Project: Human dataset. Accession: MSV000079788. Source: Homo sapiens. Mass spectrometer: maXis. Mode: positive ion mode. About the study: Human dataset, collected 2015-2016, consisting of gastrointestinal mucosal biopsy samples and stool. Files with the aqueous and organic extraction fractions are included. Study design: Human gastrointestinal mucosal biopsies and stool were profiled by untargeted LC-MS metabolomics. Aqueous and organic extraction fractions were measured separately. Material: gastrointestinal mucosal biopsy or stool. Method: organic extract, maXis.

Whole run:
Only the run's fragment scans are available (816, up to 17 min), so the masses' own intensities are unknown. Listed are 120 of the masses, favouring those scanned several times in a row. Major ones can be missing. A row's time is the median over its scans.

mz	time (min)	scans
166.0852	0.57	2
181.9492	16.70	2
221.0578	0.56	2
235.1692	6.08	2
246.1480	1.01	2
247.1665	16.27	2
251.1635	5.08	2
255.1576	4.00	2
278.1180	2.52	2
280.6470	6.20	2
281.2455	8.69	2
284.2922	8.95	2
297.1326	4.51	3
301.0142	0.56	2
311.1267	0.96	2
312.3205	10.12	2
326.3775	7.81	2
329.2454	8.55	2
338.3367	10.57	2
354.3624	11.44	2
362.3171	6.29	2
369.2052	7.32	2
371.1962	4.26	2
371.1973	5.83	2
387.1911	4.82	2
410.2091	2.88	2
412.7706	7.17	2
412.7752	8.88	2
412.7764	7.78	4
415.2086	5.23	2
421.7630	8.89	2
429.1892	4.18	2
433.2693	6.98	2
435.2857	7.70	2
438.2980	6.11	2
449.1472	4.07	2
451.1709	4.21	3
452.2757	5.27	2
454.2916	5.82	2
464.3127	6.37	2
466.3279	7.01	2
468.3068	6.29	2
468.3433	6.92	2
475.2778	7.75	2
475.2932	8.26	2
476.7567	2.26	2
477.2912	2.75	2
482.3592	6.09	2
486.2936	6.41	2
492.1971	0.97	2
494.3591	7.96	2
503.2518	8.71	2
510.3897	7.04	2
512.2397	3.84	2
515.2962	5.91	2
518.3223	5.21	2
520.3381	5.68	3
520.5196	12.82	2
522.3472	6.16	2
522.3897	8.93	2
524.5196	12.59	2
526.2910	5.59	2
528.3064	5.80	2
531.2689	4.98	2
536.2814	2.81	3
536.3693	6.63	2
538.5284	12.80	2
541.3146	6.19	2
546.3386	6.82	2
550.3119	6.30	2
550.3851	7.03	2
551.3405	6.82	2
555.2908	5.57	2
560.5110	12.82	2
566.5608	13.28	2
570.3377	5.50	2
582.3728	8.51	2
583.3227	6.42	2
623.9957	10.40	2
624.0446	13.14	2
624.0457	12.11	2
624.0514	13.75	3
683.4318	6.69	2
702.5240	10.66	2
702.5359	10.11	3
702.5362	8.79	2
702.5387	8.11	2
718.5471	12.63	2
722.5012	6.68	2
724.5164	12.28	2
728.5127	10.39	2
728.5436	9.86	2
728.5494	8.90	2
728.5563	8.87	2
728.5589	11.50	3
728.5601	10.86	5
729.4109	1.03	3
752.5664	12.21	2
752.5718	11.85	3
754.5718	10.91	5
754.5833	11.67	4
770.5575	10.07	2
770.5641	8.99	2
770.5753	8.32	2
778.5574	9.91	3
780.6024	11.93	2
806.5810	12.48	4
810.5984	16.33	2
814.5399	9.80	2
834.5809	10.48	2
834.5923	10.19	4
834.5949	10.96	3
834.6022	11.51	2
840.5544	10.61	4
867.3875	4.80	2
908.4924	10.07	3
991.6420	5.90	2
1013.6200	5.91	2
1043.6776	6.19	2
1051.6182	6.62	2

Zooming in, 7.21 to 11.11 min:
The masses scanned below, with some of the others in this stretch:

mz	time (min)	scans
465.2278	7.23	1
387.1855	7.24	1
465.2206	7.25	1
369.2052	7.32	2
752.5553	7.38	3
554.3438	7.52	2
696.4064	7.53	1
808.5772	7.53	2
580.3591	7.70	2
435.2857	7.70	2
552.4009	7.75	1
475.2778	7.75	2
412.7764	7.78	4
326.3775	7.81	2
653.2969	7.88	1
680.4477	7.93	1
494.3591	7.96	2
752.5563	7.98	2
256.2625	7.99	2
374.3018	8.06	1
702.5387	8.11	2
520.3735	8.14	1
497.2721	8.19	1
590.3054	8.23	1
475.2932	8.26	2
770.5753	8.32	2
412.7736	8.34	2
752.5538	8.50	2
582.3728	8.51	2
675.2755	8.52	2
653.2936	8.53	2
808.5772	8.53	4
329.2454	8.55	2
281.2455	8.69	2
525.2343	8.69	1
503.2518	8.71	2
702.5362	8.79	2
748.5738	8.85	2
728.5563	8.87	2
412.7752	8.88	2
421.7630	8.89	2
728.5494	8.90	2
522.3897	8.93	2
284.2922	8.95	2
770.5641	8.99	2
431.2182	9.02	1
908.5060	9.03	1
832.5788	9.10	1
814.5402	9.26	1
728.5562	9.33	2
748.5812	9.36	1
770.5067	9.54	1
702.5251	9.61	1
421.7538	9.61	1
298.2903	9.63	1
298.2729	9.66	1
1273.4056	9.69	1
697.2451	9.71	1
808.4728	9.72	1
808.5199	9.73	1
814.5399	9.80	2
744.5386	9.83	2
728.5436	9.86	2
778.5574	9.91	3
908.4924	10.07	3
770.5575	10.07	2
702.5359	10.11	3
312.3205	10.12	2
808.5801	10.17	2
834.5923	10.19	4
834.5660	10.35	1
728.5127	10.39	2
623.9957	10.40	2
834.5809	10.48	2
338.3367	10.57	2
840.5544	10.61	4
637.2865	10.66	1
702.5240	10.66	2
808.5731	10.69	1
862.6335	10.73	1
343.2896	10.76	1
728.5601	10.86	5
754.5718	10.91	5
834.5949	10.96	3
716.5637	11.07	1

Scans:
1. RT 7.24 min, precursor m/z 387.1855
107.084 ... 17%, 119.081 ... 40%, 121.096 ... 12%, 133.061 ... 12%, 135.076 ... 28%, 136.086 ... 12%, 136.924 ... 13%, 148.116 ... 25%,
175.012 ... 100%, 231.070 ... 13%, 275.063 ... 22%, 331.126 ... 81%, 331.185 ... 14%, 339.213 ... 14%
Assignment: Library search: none. No formula scored well. Low-mass fragments fit 121.096 C4H13N2O2+.

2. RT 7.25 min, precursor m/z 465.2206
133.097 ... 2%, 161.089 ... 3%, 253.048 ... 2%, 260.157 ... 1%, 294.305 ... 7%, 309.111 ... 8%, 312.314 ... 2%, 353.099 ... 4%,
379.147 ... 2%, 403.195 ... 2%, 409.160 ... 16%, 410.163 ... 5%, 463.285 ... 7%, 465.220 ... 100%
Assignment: Ion formula probably C26H34NaO6+. A better scan would help confirm this. (p = 0.69).
Fragment ions: 253.048: C15H9O4+; 309.111: C19H17O4+; 353.099: C18H18NaO6+; 379.147: C21H24NaO5+ (C5H10O lost); 409.160: C22H26NaO6+ (C4H8 lost); 465.220: C26H34NaO6+ precursor

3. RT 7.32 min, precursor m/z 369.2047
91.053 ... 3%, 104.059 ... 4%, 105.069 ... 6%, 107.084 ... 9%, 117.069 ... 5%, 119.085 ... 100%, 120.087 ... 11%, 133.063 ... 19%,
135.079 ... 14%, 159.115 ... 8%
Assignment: The ion is C23H29O4+. (p = 0.99). Likely class: Benzene and substituted derivatives.
Fragment ions: 105.069: C8H9+; 107.084: C8H11+; 117.069: C9H9+; 119.085: C9H11+; 133.063: C9H9O+; 135.079: C9H11O+; 159.115: C12H15+
Candidates for C23H28O4 [M+H]+, with the chance of each: Cc1ccc(C2OCC3(CO2)COC(c2ccc(C)cc2C)OC3)c(C)c1, p=6%; Cc1cc(C)cc(C2OCC3(CO2)COC(c2cc(C)cc(C)c2)OC3)c1, p=5%; Cc1ccc(C2OCC3(CO2)COC(c2ccc(C)c(C)c2)OC3)cc1C (in silico), p=5%; Cc1ccc(C)c(C2OCC3(CO2)COC(c2cc(C)ccc2C)OC3)c1, p=4%; Cc1cccc(C)c1C1OCC2(CO1)COC(c1c(C)cccc1C)OC2, p=3%; other, p=77%

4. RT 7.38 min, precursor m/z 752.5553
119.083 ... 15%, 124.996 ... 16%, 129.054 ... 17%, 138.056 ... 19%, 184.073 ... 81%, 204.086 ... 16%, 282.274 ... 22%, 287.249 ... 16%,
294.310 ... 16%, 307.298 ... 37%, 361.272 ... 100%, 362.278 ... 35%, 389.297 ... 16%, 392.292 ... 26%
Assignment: Ion formula probably C43H79NO7P+. (p = 0.87). Likely class: Glycerophospholipids.
Fragment ions: 129.054: C6H9O3+; 307.298: C21H39O+; 361.272: C23H37O3+

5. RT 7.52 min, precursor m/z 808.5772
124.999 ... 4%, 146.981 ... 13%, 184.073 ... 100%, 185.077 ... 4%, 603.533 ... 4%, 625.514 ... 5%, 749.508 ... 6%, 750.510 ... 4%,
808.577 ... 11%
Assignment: C44H84NNaO8P+ fits the precursor's mass; [M+Na]+ of C44H84NO8P. Structure not assigned.
Fragment ions: 146.981: C2H5NaO4P+; 749.508: C41H75NaO8P+ (C3H9N lost); 808.577: C44H84NNaO8P+ precursor

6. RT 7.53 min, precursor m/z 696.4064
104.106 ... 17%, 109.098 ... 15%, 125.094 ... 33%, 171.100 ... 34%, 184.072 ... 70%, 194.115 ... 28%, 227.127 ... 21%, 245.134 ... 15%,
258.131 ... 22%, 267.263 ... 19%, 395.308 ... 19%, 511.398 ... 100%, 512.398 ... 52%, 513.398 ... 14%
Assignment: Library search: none. No formula scored well. Low-mass fragments fit 104.106 C5H14NO+.

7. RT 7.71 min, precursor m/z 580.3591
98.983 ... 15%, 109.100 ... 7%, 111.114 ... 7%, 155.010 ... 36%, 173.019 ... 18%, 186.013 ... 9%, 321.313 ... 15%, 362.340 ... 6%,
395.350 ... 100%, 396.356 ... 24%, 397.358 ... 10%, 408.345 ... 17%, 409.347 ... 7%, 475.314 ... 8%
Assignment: Likely formula C28H54NO9P ([M+H]+, ion C28H55NO9P+). (p = 0.95). Likely class: Glycerophospholipids.
Fragment ions: 98.983: H4O4P+; 109.100: C8H13+; 155.010: C3H8O5P+; 173.019: C3H10O6P+; 321.313: C22H41O+; 362.340: C24H44NO+; 395.350: C25H47O3+; 408.345: C25H46NO3+; 475.314: C25H48O6P+

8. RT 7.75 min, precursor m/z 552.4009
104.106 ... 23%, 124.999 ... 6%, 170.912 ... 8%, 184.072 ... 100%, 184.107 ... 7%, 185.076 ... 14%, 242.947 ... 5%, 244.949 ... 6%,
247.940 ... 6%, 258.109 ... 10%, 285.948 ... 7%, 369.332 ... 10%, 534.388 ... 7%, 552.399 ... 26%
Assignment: [M+H]+ of LPC 20:0, C28H58NO7P (rule-based lipid annotation). Branching and the place of the chain on the backbone are not determined.
Fragment ions: 104.106: C5H14NO+; 124.999: C2H6O4P+; 258.109: C8H21NO6P+; 369.332: C23H45O3+; 534.388: C28H57NO6P+ (H2O lost); 552.399: C28H59NO7P+ precursor

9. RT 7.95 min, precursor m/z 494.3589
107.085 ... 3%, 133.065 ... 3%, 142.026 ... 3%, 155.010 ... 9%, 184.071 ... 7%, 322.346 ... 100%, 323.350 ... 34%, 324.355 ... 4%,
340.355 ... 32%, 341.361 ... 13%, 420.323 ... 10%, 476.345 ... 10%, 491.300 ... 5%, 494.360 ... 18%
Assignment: [M+H]+ of LPE O-20:1, C25H52NO6P. (p = 0.94).
Fragment ions: 155.010: C3H8O5P+; 322.346: C22H44N+; 340.355: C22H46NO+; 420.323: C22H47NO4P+ (C3H6O2 lost); 476.345: C25H51NO5P+ (H2O lost); 494.360: C25H53NO6P+ precursor

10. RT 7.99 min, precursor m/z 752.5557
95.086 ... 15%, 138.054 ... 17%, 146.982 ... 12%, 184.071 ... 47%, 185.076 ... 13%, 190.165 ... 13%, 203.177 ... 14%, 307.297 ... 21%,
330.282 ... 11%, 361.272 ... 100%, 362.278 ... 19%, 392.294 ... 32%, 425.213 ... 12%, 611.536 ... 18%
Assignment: The ion is C43H79NO7P+. (p = 0.98). Likely class: Glycerophospholipids.
Fragment ions: 95.086: C7H11+; 138.054: C7H8NO2+; 203.177: C15H23+; 307.297: C21H39O+; 361.272: C23H37O3+; 611.536: C41H71O3+

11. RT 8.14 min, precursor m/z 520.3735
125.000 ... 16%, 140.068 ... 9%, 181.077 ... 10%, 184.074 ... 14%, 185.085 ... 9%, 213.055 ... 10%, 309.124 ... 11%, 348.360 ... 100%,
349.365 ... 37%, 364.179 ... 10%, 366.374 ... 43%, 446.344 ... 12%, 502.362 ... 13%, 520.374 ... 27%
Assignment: Ion formula probably C27H55NO6P+. (p = 0.80).
Fragment ions: 125.000: C2H6O4P+; 348.360: C24H46N+; 366.374: C24H48NO+; 502.362: C27H53NO5P+ (H2O lost); 520.374: C27H55NO6P+ precursor

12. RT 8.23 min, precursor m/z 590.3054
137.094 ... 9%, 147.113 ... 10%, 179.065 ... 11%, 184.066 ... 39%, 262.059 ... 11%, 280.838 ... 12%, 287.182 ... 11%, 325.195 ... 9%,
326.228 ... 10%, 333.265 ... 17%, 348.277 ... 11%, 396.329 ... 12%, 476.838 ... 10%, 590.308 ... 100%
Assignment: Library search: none. No formula scored well.

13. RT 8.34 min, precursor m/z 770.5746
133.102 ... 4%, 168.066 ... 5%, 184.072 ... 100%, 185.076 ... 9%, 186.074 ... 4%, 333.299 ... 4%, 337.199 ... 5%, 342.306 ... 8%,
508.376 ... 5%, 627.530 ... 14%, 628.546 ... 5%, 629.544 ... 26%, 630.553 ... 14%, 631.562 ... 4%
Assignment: The ion is C43H81NO8P+. (p = 1.00). Likely class: Glycerophospholipids.
Fragment ions: 168.066: C8H10NO3+; 333.299: C19H41O4+; 337.199: C19H29O5+; 508.376: C26H55NO6P+; 627.530: C41H71O4+; 629.544: C41H73O4+; 630.553: C37H77NO4P+

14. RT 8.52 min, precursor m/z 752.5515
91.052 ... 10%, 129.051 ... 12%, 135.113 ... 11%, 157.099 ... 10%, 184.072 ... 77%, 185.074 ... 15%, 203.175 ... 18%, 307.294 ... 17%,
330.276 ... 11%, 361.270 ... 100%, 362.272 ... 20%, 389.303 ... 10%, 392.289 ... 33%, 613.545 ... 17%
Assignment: The ion is C43H79NO7P+. A better scan would help confirm this. (p = 0.96).
Fragment ions: 157.099: C12H13+; 330.276: C22H36NO+; 361.270: C23H37O3+; 389.303: C25H41O3+; 392.289: C20H43NO4P+

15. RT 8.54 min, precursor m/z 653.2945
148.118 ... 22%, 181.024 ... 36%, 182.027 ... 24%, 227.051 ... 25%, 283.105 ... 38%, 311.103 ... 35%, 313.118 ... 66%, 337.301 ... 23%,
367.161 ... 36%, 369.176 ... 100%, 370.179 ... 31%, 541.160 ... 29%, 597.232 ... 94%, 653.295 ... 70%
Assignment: Ion formula probably C37H41N4O7+. (p = 0.53).
Fragment ions: 181.024: C7H5N2O4+; 283.105: C16H15N2O3+; 369.176: C16H25N4O6+; 597.232: C33H33N4O7+ (C4H8 lost); 653.295: C37H41N4O7+ precursor

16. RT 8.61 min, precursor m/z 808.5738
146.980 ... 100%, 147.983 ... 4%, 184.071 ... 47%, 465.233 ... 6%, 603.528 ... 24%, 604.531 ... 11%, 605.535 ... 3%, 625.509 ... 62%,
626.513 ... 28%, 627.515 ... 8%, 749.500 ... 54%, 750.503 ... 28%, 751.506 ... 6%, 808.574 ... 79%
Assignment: Ion formula probably C44H84NNaO8P+. A better scan would help confirm this. (p = 0.71).
Fragment ions: 465.233: C23H39NaO6P+; 749.500: C41H75NaO8P+ (C3H9N lost); 750.503: C40H74NNaO8P+ (C4H10 lost); 808.574: C44H84NNaO8P+ precursor

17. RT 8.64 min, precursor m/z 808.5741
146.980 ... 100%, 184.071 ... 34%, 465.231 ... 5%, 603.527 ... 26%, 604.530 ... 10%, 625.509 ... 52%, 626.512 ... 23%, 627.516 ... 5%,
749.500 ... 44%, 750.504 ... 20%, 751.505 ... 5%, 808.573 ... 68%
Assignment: Ion formula probably C44H84NNaO8P+. A better scan would help confirm this. (p = 0.74).
Fragment ions: 749.500: C41H75NaO8P+ (C3H9N lost); 808.573: C44H84NNaO8P+ precursor

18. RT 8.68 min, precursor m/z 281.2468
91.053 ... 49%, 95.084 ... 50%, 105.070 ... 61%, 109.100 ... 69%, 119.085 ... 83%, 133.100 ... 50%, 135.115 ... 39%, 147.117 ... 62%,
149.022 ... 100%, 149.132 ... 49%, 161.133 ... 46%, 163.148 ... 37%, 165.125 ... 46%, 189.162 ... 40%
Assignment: The ion is C18H33O2+. (p = 1.00).
Fragment ions: 91.053: C7H7+; 95.084: C7H11+; 105.070: C8H9+; 109.100: C8H13+; 119.085: C9H11+; 133.100: C10H13+; 135.115: C10H15+; 147.117: C11H15+; 149.132: C11H17+; 163.148: C12H19+

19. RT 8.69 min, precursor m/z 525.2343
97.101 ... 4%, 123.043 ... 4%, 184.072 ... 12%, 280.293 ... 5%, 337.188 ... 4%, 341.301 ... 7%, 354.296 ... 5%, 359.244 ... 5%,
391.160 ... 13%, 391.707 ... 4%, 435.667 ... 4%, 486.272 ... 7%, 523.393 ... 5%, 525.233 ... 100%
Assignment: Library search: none. No formula scored well. Low-mass fragments fit 97.101 C7H13+.

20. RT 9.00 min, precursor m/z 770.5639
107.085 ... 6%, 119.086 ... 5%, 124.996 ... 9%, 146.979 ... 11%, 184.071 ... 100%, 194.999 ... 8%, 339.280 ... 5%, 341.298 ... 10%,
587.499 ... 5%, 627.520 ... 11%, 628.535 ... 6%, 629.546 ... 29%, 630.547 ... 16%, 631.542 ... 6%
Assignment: The ion is C43H81NO8P+. (p = 0.92). Likely class: Glycerophospholipids.
Fragment ions: 107.085: C8H11+; 587.499: C38H67O4+; 628.535: C37H75NO4P+; 629.546: C41H73O4+; 631.542: C37H76O5P+

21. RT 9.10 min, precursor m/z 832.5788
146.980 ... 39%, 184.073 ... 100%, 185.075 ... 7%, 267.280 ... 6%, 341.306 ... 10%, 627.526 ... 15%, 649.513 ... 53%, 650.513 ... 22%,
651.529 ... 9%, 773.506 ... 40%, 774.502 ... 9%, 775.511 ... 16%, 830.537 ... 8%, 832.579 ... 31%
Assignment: Ion formula probably C46H84NNaO8P+. (p = 0.61).
Fragment ions: 146.980: C2H5NaO4P+; 773.506: C43H75NaO8P+ (C3H9N lost); 774.502: C42H74NNaO8P+ (C4H10 lost); 832.579: C46H84NNaO8P+ precursor

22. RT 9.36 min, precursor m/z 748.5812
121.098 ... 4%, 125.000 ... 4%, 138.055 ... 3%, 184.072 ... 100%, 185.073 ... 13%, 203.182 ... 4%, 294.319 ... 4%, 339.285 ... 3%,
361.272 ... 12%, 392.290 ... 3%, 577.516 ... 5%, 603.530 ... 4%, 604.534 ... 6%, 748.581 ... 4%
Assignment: PC 33:0, C41H82NO8P, [M+H]+; phosphatidylcholine by its class-specific fragments.
Fragment ions: 125.000: C2H6O4P+; 361.272: C23H37O3+; 577.516: C37H69O4+; 748.581: C41H83NO8P+ precursor

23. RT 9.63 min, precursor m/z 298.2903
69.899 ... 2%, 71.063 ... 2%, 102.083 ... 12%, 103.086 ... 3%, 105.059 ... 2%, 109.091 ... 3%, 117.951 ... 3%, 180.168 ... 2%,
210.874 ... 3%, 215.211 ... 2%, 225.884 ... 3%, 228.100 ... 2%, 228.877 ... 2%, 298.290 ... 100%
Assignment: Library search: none. No formula scored well.

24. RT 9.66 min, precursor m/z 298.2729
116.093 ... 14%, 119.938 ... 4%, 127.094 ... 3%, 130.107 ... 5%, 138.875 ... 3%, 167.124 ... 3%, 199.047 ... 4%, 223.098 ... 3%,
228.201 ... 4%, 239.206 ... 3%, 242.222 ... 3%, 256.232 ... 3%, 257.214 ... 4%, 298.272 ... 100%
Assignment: Ion formula probably C18H36NO2+.

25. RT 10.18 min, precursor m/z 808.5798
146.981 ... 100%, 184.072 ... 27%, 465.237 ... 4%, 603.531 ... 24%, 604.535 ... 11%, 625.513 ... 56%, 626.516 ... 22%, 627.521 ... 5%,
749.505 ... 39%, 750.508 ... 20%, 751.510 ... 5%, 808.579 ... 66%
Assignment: Likely formula C44H84NO8P ([M+Na]+, ion C44H84NNaO8P+). (p = 0.70). Likely class: Glycerophospholipids.
Fragment ions: 146.981: C2H5NaO4P+; 465.237: C23H39NaO6P+; 749.505: C41H75NaO8P+ (C3H9N lost); 808.579: C44H84NNaO8P+ precursor

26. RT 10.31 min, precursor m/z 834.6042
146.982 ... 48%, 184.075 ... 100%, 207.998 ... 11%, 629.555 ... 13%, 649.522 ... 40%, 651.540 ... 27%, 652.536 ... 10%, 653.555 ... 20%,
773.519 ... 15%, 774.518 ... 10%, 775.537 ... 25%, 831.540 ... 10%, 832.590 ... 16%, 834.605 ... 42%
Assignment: Ion formula probably C48H85NO8P+. A better scan would help confirm this.

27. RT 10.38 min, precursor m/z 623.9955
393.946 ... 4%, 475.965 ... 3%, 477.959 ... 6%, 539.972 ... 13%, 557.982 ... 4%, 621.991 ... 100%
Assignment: Reads as inorganic or metal-containing ion. (p = 0.80)

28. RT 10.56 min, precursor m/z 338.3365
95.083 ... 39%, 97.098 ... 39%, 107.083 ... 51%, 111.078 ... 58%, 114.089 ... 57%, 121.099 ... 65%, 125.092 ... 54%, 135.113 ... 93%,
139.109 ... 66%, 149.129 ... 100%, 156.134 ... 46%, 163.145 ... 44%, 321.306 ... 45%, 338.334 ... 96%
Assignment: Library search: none. No formula scored well.

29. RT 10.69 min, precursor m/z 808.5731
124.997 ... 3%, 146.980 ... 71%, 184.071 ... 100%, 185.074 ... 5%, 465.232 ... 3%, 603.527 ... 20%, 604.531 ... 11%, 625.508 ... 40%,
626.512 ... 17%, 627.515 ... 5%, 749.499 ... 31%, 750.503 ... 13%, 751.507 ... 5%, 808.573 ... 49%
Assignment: Ion formula probably C44H84NNaO8P+. A better scan would help confirm this. (p = 0.62)

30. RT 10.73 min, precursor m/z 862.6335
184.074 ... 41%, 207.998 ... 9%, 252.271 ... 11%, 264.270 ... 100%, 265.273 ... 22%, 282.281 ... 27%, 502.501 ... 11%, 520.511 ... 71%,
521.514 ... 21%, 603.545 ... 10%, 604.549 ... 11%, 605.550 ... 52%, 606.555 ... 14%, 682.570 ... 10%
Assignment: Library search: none. No formula scored well. Losses from the precursor: C6H12O6 to 682.570.

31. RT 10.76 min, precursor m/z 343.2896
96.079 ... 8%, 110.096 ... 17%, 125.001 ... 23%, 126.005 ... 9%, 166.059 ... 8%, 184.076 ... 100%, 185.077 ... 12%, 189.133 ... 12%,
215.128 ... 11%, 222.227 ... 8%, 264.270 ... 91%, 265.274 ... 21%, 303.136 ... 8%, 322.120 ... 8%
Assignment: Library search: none. No formula scored well. Low-mass fragments fit 110.096 C7H12N+.

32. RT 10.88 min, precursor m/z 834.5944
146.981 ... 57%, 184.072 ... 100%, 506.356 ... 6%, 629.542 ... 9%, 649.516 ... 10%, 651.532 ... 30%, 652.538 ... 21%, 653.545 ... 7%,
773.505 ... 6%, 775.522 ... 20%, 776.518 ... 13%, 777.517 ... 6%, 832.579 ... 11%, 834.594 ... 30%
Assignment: Tentatively the lipid PC 40:6 (C48H84NO8P, [M+H]+). A better scan would help confirm this. (p = 0.59).
Fragment ions: 506.356: C26H53NO6P+; 775.522: C45H76O8P+ (C3H9N lost); 776.518: C44H75NO8P+ (C4H10 lost); 834.594: C48H85NO8P+ precursor

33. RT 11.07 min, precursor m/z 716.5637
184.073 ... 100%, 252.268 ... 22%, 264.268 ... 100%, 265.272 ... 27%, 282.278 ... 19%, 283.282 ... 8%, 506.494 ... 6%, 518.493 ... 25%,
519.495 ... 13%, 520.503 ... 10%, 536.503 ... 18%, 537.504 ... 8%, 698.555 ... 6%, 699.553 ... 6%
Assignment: Level 3: C40H77NO9 | [M+H]+ | HexCer 34:1;O3 or isomer.
Fragment ions: 252.268: C17H34N+; 264.268: C18H34N+; 282.278: C18H36NO+; 506.494: C33H64NO2+; 518.493: C34H64NO2+; 520.503: C34H66NO2+; 536.503: C34H66NO3+; 698.555: C40H76NO8+ (H2O lost)

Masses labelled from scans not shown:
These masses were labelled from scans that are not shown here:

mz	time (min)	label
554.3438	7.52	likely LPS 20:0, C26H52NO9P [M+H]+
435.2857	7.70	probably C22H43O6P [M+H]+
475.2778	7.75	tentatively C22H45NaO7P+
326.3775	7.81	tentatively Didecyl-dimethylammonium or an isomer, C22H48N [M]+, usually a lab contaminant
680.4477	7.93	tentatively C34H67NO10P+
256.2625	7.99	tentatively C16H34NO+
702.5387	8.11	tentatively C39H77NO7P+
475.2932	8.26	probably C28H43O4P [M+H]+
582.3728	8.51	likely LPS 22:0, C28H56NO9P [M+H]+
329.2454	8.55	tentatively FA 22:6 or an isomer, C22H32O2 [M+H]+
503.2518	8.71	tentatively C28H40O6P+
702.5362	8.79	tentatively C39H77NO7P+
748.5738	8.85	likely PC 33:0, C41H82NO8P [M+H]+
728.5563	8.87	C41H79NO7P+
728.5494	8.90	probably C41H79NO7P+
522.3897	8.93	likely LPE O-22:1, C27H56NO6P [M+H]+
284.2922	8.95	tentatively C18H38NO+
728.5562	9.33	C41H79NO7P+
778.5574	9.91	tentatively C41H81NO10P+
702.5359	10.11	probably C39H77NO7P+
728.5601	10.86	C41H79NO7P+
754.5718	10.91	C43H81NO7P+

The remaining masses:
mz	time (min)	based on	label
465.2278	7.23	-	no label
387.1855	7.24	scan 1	no label
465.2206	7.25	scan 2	tentatively C26H34NaO6+
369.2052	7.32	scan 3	C23H29O4+
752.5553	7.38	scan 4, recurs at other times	tentatively C43H79NO7P+ (perhaps background, or a peak's tail)
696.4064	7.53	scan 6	no label
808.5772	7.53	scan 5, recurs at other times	probably C44H84NO8P [M+Na]+ (perhaps background, or a peak's tail)
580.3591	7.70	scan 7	probably C28H54NO9P [M+H]+
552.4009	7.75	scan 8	LPC 20:0, C28H58NO7P [M+H]+
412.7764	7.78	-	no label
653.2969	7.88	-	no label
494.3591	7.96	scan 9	LPE O-20:1, C25H52NO6P [M+H]+
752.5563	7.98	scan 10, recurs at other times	C43H79NO7P+ (perhaps background, or a peak's tail)
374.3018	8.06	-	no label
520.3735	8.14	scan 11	tentatively C27H55NO6P+
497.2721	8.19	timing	probably [M+Na]+ of the molecule that gives 475.2932 (C28H43O4P)
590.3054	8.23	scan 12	no label
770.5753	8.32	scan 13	C43H81NO8P+
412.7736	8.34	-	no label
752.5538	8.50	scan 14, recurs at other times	probably C43H79NO7P+ (perhaps background, or a peak's tail)
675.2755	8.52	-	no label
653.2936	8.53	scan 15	tentatively C37H41N4O7+
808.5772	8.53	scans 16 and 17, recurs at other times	tentatively C44H84NNaO8P+ (perhaps background, or a peak's tail)
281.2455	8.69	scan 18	C18H33O2+
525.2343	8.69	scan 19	no label
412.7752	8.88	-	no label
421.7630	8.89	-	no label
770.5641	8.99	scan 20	C43H81NO8P+
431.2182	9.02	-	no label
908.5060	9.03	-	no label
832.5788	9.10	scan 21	tentatively C46H84NNaO8P+
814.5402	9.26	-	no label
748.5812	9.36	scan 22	PC 33:0, C41H82NO8P [M+H]+
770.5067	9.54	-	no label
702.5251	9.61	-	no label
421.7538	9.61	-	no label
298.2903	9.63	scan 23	no label
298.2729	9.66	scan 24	tentatively C18H36NO2+
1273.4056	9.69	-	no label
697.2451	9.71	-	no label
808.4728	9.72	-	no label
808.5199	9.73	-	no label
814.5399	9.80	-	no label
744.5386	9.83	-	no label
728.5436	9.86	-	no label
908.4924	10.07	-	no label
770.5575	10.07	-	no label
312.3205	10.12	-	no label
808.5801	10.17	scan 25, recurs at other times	probably C44H84NO8P [M+Na]+ (perhaps background, or a peak's tail)
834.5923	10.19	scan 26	tentatively C48H85NO8P+
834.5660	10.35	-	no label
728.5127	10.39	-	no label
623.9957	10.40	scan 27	probably an inorganic or metal-containing ion
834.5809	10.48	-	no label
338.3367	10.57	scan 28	no label
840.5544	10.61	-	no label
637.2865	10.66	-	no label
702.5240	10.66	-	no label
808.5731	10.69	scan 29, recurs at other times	tentatively C44H84NNaO8P+ (perhaps background, or a peak's tail)
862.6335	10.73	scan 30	no label
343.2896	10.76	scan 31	no label
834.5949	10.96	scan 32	tentatively PC 40:6, C48H84NO8P [M+H]+
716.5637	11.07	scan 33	tentatively HexCer 34:1;O3 or an isomer, C40H77NO9 [M+H]+

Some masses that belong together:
- At 8.26 min, 2 masses probably come from one molecule, C28H43O4P: 475.2932 [M+H]+ and 497.2721 [M+Na]+.